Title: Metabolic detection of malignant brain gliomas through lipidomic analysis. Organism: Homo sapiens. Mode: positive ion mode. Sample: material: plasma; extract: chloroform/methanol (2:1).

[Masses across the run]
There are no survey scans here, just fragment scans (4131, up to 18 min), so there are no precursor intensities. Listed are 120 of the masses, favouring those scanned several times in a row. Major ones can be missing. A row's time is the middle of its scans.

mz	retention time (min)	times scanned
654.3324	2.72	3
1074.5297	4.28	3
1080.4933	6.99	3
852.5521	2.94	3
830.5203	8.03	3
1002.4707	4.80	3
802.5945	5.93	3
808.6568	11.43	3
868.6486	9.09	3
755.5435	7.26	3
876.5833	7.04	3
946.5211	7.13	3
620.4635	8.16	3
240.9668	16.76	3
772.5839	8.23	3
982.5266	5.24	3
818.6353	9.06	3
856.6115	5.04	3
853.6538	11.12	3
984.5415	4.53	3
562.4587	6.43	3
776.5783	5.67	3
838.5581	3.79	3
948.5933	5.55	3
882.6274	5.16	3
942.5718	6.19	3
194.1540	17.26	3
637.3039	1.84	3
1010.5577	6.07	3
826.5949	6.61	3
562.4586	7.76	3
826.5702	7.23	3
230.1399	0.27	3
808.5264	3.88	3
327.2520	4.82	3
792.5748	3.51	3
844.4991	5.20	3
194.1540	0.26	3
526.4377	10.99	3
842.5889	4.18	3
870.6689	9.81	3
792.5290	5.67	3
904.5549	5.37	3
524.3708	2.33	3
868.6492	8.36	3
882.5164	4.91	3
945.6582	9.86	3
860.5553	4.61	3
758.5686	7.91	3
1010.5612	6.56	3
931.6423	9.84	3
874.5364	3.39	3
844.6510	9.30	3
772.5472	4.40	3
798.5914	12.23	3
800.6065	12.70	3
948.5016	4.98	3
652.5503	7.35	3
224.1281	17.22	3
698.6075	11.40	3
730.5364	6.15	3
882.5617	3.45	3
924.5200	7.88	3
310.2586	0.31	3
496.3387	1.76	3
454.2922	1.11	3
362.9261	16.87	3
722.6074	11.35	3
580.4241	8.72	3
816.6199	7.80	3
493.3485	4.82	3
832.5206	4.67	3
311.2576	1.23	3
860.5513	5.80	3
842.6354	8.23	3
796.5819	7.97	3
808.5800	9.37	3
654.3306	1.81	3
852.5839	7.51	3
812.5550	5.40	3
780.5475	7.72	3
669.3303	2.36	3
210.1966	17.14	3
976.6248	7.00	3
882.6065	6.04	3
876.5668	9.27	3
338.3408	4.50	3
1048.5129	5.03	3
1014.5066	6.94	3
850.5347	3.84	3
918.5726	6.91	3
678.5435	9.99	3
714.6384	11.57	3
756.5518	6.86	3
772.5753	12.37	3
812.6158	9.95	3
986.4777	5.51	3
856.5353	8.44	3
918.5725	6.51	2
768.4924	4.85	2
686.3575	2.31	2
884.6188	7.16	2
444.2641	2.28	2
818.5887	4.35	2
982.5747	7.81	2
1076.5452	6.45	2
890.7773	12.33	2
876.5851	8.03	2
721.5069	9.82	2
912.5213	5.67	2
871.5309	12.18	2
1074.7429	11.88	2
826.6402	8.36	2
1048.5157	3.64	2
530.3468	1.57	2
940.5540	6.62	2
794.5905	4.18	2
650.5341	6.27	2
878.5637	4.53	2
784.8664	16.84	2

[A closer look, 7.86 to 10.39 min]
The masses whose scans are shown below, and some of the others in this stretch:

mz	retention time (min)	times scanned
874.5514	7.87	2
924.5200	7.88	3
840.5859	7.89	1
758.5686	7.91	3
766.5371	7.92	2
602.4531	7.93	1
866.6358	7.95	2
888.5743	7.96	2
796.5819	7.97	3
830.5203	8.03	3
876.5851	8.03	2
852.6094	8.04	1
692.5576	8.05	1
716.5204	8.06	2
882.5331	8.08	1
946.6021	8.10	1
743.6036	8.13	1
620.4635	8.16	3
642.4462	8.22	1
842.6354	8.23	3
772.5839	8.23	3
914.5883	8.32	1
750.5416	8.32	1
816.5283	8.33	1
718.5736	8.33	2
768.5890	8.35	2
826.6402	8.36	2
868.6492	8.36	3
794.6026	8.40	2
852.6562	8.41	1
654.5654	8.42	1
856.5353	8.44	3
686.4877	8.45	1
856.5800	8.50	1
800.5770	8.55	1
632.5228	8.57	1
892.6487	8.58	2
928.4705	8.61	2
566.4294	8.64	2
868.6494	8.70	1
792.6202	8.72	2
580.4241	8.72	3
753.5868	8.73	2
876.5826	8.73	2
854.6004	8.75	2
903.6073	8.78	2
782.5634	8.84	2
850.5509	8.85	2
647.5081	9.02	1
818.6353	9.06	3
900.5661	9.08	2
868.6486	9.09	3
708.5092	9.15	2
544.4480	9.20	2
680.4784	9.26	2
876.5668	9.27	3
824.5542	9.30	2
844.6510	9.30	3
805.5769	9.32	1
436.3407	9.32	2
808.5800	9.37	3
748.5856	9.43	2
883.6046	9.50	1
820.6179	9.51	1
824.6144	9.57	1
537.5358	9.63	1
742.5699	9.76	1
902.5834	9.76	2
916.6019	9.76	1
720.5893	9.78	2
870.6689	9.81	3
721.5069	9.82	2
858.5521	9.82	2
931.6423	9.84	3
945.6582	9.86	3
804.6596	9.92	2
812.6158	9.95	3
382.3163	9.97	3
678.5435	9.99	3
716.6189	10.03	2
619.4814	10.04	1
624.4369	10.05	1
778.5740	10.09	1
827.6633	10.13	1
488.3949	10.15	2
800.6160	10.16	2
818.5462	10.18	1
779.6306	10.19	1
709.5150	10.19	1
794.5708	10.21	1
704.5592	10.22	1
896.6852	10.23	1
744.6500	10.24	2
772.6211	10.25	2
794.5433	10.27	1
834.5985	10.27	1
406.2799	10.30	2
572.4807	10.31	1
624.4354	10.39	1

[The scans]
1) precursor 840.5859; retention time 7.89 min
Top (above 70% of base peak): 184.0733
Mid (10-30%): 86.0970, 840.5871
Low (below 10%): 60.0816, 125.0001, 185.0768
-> Best ion formula, uncertain: C48H84NNaO7P+. Estimated probability 0.87. Likely class: Glycerophospholipids. This ion alone may not settle the call.
Peak assignments:
  86.0970 C5H12N+
  840.5871 precursor

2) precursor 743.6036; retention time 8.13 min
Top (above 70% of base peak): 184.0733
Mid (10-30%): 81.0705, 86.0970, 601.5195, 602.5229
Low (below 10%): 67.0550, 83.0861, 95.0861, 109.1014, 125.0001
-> SM 37:2;O2, C42H83N2O6P, [M+H]+; sphingomyelin by its class-specific fragments. Sum composition; the individual chains are not resolved.
Peak assignments:
  67.0550 C5H7+
  81.0705 C6H9+
  83.0861 C6H11+
  86.0970 C5H12N+
  95.0861 C7H11+
  109.1014 C8H13+
  125.0001 C2H6O4P+

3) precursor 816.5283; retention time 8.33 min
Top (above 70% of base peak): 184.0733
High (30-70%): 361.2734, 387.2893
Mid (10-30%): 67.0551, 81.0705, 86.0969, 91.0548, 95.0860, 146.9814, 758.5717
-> Fragments with one fitting formula: 95.0860 C7H11+, 91.0548 C7H7+, 86.0969 C5H12N+, 81.0705 C6H9+, 67.0551 C5H7+. Possible markers: 91.0548 (benzyl or tropylium).

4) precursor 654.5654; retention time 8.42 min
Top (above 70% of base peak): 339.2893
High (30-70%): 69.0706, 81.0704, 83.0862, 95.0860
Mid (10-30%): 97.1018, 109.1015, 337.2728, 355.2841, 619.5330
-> The ion is C39H76NO6+. Estimated probability 0.96.
Peak assignments:
  69.0706 C5H9+
  81.0704 C6H9+
  83.0862 C6H11+
  95.0860 C7H11+
  97.1018 C7H13+
  109.1015 C8H13+
  337.2728 C21H37O3+
  339.2893 C21H39O3+
  355.2841 C21H39O4+
  619.5330 C39H71O5+

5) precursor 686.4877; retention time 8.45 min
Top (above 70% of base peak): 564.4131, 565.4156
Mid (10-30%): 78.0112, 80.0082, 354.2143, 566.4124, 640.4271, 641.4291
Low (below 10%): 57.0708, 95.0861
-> Fragments with one fitting formula: 95.0861 C7H11+, 57.0708 C4H9+.

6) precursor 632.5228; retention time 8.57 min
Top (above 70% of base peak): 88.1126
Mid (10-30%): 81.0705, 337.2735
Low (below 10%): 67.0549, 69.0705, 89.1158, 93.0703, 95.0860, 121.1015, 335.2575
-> The ion is C39H70NO5+. Estimated probability 0.99. Likely class: Glycerolipids.
Peak assignments:
  67.0549 C5H7+
  69.0705 C5H9+
  81.0705 C6H9+
  93.0703 C7H9+
  95.0860 C7H11+
  121.1015 C9H13+
  335.2575 C21H35O3+
  337.2735 C21H37O3+

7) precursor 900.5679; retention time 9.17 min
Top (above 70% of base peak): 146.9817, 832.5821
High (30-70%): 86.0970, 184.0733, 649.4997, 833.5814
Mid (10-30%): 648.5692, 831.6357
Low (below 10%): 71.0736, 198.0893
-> Fragments with one fitting formula: 86.0970 C5H12N+.

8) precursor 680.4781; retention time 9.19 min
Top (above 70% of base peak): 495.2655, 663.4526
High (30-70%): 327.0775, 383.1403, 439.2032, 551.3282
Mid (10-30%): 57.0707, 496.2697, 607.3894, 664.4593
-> [M+NH4]+ of C42H63O4P, probably Tris(2,4-di-tert-butylphenyl)phosphate, CC(C)(C)c1ccc(OP(=O)(Oc2ccc(C(C)(C)C)cc2C(C)(C)C)Oc2ccc(C(C)(C)C)cc2C(C)(C)C)c(C(C)(C)C)c1. Estimated probability 0.86. Likely class: Organic phosphoric acids and derivatives.
Peak assignments:
  57.0707 C4H9+ from *C(C)(C)C
  327.0775 C18H16O4P+
  383.1403 C22H24O4P+
  439.2032 C26H32O4P+
  495.2655 C30H40O4P+
  551.3282 C34H48O4P+
  607.3894 C38H56O4P+
  663.4526 C42H64O4P+
  664.4593 C42H65O4P+•
Structure candidates for C42H63O4P [M+NH4]+, most likely first:
  Tris(2,4-di-tert-butylphenyl)phosphate, CC(C)(C)c1ccc(OP(=O)(Oc2ccc(C(C)(C)C)cc2C(C)(C)C)Oc2ccc(C(C)(C)C)cc2C(C)(C)C)c(C(C)(C)C)c1 0.86
  other 0.14

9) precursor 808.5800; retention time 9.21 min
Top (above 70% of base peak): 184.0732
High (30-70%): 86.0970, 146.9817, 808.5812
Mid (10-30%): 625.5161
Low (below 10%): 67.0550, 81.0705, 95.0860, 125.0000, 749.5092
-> Best ion formula, uncertain: C44H84NNaO8P+. Estimated probability 0.52.
Peak assignments:
  67.0550 C5H7+
  81.0705 C6H9+
  86.0970 C5H12N+
  95.0860 C7H11+
  146.9817 C2H5NaO4P+
  749.5092 C41H75NaO8P+
  808.5812 precursor

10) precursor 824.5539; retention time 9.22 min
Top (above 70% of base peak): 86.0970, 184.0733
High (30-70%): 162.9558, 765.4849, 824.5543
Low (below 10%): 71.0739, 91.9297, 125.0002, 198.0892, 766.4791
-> A weak lead: PC 36:2, C44H84NO8P, [M+K]+. This ion alone may not settle the call. Estimated probability 0.52.
Peak assignments:
  86.0970 C5H12N+
  162.9558 C2H5KO4P+
  765.4849 C41H75KO8P+
  766.4791 C40H74KNO8P+
  824.5543 precursor

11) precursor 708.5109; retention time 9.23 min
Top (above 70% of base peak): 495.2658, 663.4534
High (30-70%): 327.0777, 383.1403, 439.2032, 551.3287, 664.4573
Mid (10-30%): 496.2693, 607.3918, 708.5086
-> Precursor loses C2H7N to 663.4534.

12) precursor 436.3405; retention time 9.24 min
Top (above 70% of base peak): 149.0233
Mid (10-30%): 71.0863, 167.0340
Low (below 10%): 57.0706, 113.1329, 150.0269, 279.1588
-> Likely formula C26H42O4 ([M+NH4]+, ion C26H46NO4+). Estimated probability 0.93. Likely class: Benzene and substituted derivatives.
Peak assignments:
  57.0706 C4H9+
  71.0863 C5H11+
  149.0233 C8H5O3+
  167.0340 C8H7O4+
Structure candidates for C26H42O4 [M+NH4]+, most likely first:
  Dinonyl phthalate, CCCCCCCCCOC(=O)c1ccccc1C(=O)OCCCCCCCCC 0.11
  Octyl decyl phthalate, CCCCCCCCCCOC(=O)c1ccccc1C(=O)OCCCCCCCC 0.05
  1-O-heptyl 2-O-undecyl benzene-1,2-dicarboxylate, CCCCCCCCCCCOC(=O)c1ccccc1C(=O)OCCCCCCC 0.04
  bis(2-ethylheptyl) benzene-1,2-dicarboxylate, CCCCCC(CC)COC(=O)c1ccccc1C(=O)OCC(CC)CCCCC 0.03
  other 0.77

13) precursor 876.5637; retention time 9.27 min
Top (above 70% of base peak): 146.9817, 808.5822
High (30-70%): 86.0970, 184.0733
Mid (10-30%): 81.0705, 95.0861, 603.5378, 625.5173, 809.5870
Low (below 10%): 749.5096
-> Fragments with one fitting formula: 95.0861 C7H11+, 86.0970 C5H12N+, 81.0705 C6H9+.

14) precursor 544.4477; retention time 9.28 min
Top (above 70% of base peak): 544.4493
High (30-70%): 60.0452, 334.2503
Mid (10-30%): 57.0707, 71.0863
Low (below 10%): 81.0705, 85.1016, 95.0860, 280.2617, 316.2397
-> Fragments with one fitting formula: 95.0860 C7H11+, 85.1016 C6H13+, 81.0705 C6H9+, 71.0863 C5H11+, 60.0452 C2H6NO+, 57.0707 C4H9+. Ranked ion formulas (unconfirmed): C31H63NO4P+, score 0.25.

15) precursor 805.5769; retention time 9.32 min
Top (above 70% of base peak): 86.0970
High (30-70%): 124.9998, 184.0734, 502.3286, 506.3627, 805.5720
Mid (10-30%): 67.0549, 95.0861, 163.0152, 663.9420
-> Fragments with one fitting formula: 95.0861 C7H11+, 86.0970 C5H12N+, 67.0549 C5H7+.

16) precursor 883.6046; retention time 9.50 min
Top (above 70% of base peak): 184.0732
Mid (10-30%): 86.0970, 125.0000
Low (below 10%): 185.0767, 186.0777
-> Best ion formula, uncertain: C45H89NO13P+. What was isolated is the M+1 isotope of that ion. Estimated probability 0.53.

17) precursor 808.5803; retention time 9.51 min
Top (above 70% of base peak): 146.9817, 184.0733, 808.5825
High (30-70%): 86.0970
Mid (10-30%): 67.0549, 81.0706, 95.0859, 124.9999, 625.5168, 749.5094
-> This mass peaks at the same time as that of scan 10, and together they fit one molecule, C44H84NO8P, as [M+K]+ there and [M+Na]+ here. So this ion is probably C44H84NNaO8P+.
Peak assignments:
  67.0549 C5H7+
  81.0706 C6H9+
  86.0970 C5H12N+
  95.0859 C7H11+
  146.9817 C2H5NaO4P+
  749.5094 C41H75NaO8P+
  808.5825 precursor

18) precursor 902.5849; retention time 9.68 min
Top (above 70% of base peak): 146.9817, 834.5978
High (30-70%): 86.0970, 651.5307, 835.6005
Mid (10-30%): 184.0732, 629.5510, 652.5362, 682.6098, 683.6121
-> The ion is C49H86NNaO10P+. This ion alone may not settle the call. Estimated probability 0.93.
Peak assignments:
  86.0970 C5H12N+
  146.9817 C2H5NaO4P+

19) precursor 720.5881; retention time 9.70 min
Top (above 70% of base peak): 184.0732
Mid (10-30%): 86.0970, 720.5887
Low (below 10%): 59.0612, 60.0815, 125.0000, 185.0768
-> Lipid: PC O-32:0 (C40H82NO7P, [M+H]+).
Peak assignments:
  86.0970 C5H12N+
  125.0000 C2H6O4P+
  720.5887 precursor

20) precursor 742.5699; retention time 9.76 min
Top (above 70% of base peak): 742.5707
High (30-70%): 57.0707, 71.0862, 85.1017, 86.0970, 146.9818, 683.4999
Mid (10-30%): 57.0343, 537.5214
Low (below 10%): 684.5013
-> Elutes with scan 19, and together they fit one molecule, C40H82NO7P, as [M+H]+ there and [M+Na]+ here. So this ion is probably C40H82NNaO7P+.
Peak assignments:
  57.0343 C3H5O+
  57.0707 C4H9+
  71.0862 C5H11+
  85.1017 C6H13+
  86.0970 C5H12N+
  146.9818 C2H5NaO4P+
  683.4999 C37H73NaO7P+
  742.5707 precursor

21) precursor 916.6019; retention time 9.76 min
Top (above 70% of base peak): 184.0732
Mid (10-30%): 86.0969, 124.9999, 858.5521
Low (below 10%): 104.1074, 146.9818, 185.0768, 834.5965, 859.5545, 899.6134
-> Best ion formula, uncertain: C52H87NO10P+. Estimated probability 0.65.
Peak assignments:
  86.0969 C5H12N+
  104.1074 C5H14NO+
  124.9999 C2H6O4P+

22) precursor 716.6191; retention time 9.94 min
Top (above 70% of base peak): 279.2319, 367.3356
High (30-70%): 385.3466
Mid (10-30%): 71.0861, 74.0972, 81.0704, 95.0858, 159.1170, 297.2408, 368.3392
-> Best ion formula, uncertain: C45H82NO5+. Estimated probability 0.56.
Peak assignments:
  71.0861 C5H11+
  81.0704 C6H9+
  95.0858 C7H11+
  159.1170 C12H15+
  279.2319 C18H31O2+
  367.3356 C27H43+
  385.3466 C27H45O+

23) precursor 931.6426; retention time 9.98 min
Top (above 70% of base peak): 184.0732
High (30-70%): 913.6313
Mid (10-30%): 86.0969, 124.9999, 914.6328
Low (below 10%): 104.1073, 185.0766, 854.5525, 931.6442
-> Fragments with one fitting formula: 104.1073 C5H14NO+, 86.0969 C5H12N+.

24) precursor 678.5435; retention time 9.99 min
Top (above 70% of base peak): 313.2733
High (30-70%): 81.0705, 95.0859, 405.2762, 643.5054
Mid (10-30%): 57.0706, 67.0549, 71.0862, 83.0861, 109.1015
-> Fragments with one fitting formula: 109.1015 C8H13+, 95.0859 C7H11+, 83.0861 C6H11+, 81.0705 C6H9+, 71.0862 C5H11+, 67.0549 C5H7+, 57.0706 C4H9+.

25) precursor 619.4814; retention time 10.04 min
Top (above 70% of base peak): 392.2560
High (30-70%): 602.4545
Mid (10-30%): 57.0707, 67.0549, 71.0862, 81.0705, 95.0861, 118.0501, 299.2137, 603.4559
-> Fragments with one fitting formula: 118.0501 C4H8NO3+, 95.0861 C7H11+, 81.0705 C6H9+, 71.0862 C5H11+, 67.0549 C5H7+, 57.0707 C4H9+. Ranked ion formulas (unconfirmed): C35H63N4O5+, score 0.21.

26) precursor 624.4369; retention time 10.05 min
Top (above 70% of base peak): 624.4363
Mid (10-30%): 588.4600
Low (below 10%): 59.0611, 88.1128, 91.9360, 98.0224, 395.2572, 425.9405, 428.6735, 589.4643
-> Fragments with one fitting formula: 88.1128 C5H14N+, 59.0611 C2H7N2+.

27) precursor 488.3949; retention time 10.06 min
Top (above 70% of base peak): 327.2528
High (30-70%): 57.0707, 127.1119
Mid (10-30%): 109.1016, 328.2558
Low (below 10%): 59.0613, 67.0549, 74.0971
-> Best ion formula, uncertain: C27H54NO6+.
Peak assignments:
  57.0707 C4H9+
  67.0549 C5H7+
  109.1016 C8H13+
  127.1119 C8H15O+
  327.2528 C19H35O4+

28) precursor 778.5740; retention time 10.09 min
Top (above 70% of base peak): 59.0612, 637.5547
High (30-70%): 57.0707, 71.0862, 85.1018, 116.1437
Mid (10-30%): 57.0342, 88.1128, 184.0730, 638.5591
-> Best ion formula, uncertain: C45H81NO7P+.

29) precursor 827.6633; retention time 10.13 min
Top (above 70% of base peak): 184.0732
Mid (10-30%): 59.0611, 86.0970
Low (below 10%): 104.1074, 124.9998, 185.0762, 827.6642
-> Fragments with one fitting formula: 86.0970 C5H12N+, 59.0611 C2H7N2+.

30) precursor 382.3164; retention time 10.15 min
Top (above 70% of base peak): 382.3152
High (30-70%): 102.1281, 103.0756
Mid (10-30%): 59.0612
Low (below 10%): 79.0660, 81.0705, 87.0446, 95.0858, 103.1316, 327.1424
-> Fragments with one fitting formula: 102.1281 C6H16N+, 95.0858 C7H11+, 87.0446 C4H7O2+, 81.0705 C6H9+, 59.0612 C2H7N2+. Ranked ion formulas (unconfirmed): C20H40N5O2+, score 0.20.

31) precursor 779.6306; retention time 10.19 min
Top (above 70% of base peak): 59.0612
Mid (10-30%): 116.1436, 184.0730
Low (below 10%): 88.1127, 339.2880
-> Fragments with one fitting formula: 116.1436 C7H18N+, 88.1127 C5H14N+, 59.0612 C2H7N2+.

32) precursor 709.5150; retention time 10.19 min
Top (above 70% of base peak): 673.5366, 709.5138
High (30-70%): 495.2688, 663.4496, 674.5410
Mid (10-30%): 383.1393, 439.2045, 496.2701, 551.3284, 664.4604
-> Best ion formula, uncertain: C39H75NaO7P+. This ion alone may not settle the call. Much of the strong signal is not assigned to this ion.

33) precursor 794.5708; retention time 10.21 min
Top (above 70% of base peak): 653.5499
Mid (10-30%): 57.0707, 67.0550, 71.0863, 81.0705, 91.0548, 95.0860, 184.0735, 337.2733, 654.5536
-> The ion is C45H81NO8P+. Estimated probability 1.00. Likely class: Glycerophospholipids.
Peak assignments:
  57.0707 C4H9+
  67.0550 C5H7+
  71.0863 C5H11+
  81.0705 C6H9+
  91.0548 C7H7+
  95.0860 C7H11+
  337.2733 C21H37O3+

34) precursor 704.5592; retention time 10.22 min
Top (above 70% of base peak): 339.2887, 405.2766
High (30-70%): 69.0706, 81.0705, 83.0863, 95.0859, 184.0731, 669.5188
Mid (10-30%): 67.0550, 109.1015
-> Best ion formula, uncertain: C39H79NO7P+. Estimated probability 0.86. Likely class: Glycerophospholipids. A better scan would help confirm this.
Peak assignments:
  67.0550 C5H7+
  69.0706 C5H9+
  81.0705 C6H9+
  83.0863 C6H11+
  95.0859 C7H11+
  109.1015 C8H13+
  339.2887 C21H39O3+
  405.2766 C21H42O5P+

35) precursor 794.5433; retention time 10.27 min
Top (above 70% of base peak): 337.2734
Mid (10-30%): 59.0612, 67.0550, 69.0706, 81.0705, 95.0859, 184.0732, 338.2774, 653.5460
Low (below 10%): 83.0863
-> Fragments with one fitting formula: 95.0859 C7H11+, 83.0863 C6H11+, 81.0705 C6H9+, 69.0706 C5H9+, 67.0550 C5H7+, 59.0612 C2H7N2+.

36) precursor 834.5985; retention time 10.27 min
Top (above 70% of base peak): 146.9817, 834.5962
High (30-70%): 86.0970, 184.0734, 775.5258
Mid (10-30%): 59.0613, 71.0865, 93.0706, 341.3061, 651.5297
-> Likely formula C46H86NO8P ([M+Na]+, ion C46H86NNaO8P+). Estimated probability 0.82. Likely class: Glycerophospholipids.
Peak assignments:
  71.0865 C5H11+
  86.0970 C5H12N+
  93.0706 C7H9+
  146.9817 C2H5NaO4P+
  341.3061 C21H41O3+
  775.5258 C43H77NaO8P+
  834.5962 precursor

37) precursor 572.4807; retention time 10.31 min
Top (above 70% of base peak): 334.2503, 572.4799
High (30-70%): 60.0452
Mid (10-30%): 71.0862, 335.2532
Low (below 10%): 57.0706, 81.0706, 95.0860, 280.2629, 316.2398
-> Fragments with one fitting formula: 95.0860 C7H11+, 81.0706 C6H9+, 71.0862 C5H11+, 60.0452 C2H6NO+, 57.0706 C4H9+.

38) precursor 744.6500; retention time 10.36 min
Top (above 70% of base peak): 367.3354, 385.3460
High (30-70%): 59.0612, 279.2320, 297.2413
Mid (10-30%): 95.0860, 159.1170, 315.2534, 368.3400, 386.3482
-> Best ion formula, uncertain: C47H86NO5+. Estimated probability 0.53.
Peak assignments:
  95.0860 C7H11+
  159.1170 C12H15+
  279.2320 C18H31O2+
  297.2413 C18H33O3+
  315.2534 C18H35O4+
  367.3354 C27H43+
  385.3460 C27H45O+

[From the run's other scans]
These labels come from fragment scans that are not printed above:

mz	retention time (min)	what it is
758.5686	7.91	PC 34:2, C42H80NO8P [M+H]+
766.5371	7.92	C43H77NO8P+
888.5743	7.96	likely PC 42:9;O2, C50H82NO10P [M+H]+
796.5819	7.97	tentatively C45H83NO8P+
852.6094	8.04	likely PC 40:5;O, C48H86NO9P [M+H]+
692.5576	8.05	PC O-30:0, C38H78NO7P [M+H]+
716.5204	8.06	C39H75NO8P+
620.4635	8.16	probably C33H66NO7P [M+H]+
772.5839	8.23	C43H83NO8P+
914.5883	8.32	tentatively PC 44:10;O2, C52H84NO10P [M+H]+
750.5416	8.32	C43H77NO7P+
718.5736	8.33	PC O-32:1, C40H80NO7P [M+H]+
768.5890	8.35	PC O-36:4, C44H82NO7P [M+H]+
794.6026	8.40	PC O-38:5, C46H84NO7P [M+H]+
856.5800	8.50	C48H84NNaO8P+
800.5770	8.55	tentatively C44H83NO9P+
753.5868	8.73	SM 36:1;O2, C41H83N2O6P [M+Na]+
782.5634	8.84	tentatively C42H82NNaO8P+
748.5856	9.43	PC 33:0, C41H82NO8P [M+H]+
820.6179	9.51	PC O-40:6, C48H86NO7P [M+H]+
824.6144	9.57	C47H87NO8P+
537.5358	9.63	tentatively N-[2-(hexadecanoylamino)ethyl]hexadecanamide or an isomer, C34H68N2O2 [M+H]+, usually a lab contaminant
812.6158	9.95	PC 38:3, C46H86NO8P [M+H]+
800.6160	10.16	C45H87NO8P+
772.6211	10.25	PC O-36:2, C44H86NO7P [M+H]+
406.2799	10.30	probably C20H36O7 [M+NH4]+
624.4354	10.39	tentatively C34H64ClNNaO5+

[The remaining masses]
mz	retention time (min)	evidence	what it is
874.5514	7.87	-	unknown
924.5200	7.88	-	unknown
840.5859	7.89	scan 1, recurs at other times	tentatively C48H84NNaO7P+ (perhaps background, or a peak's tail)
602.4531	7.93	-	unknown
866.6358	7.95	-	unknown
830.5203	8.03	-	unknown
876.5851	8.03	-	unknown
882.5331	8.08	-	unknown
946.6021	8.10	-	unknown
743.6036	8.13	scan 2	SM 37:2;O2, C42H83N2O6P [M+H]+
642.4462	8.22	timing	probably [M+Na]+ of the molecule that gives 620.4635 (C33H66NO7P)
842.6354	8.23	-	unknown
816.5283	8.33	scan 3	unknown
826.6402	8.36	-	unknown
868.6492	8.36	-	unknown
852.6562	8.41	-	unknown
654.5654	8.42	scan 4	C39H76NO6+
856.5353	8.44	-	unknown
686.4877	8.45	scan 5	unknown
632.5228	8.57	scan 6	C39H70NO5+
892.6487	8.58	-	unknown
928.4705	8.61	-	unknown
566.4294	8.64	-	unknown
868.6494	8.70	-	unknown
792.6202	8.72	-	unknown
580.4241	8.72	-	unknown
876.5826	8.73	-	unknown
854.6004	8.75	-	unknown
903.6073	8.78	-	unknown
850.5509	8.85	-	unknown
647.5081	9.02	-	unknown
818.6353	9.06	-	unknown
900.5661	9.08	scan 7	unknown
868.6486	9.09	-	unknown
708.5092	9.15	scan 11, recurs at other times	unknown (perhaps background, or a peak's tail)
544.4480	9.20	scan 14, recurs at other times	unknown (perhaps background, or a peak's tail)
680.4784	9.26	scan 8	likely Tris(2,4-di-tert-butylphenyl)phosphate, C42H63O4P [M+NH4]+, usually a lab contaminant
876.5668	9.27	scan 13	unknown
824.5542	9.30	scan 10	tentatively PC 36:2, C44H84NO8P [M+K]+
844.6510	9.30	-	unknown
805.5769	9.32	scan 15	unknown
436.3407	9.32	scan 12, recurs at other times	probably C26H42O4 [M+NH4]+ (perhaps background, or a peak's tail)
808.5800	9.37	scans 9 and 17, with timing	probably [M+Na]+ of the molecule that gives 824.5542 (tentatively PC 36:2)
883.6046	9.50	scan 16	perhaps an isotope peak of C45H89NO13P+
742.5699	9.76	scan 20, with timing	probably [M+Na]+ of the molecule that gives 720.5893 (PC O-32:0)
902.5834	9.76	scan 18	probably C49H86NNaO10P+
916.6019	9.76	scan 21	tentatively C52H87NO10P+
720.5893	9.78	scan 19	PC O-32:0, C40H82NO7P [M+H]+
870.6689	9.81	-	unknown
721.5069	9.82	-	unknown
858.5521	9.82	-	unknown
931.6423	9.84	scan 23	unknown
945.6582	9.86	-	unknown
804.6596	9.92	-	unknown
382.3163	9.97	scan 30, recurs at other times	unknown (perhaps background, or a peak's tail)
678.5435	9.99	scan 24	unknown
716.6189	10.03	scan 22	tentatively C45H82NO5+
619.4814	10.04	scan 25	unknown
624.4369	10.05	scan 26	unknown
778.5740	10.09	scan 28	tentatively C45H81NO7P+
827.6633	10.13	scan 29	unknown
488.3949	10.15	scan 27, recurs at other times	tentatively C27H54NO6+ (perhaps background, or a peak's tail)
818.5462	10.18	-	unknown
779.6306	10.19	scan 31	unknown
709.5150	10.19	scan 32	tentatively C39H75NaO7P+ (the spectrum may be mixed)
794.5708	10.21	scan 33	C45H81NO8P+
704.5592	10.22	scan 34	tentatively C39H79NO7P+
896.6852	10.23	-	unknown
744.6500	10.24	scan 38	tentatively C47H86NO5+
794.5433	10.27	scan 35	unknown
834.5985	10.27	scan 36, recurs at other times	probably C46H86NO8P [M+Na]+ (perhaps background, or a peak's tail)
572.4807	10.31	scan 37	unknown

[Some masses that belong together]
- At 8.16 min, 2 masses probably come from one molecule, C33H66NO7P: 620.4635 [M+H]+ and 642.4462 [M+Na]+.
- At 9.30 min, 2 masses probably come from one molecule, tentatively PC 36:2 (C44H84NO8P): 824.5542 [M+K]+ and 808.5800 [M+Na]+.
- At 9.78 min, 2 masses probably come from one molecule, PC O-32:0 (C40H82NO7P): 720.5893 [M+H]+ and 742.5699 [M+Na]+.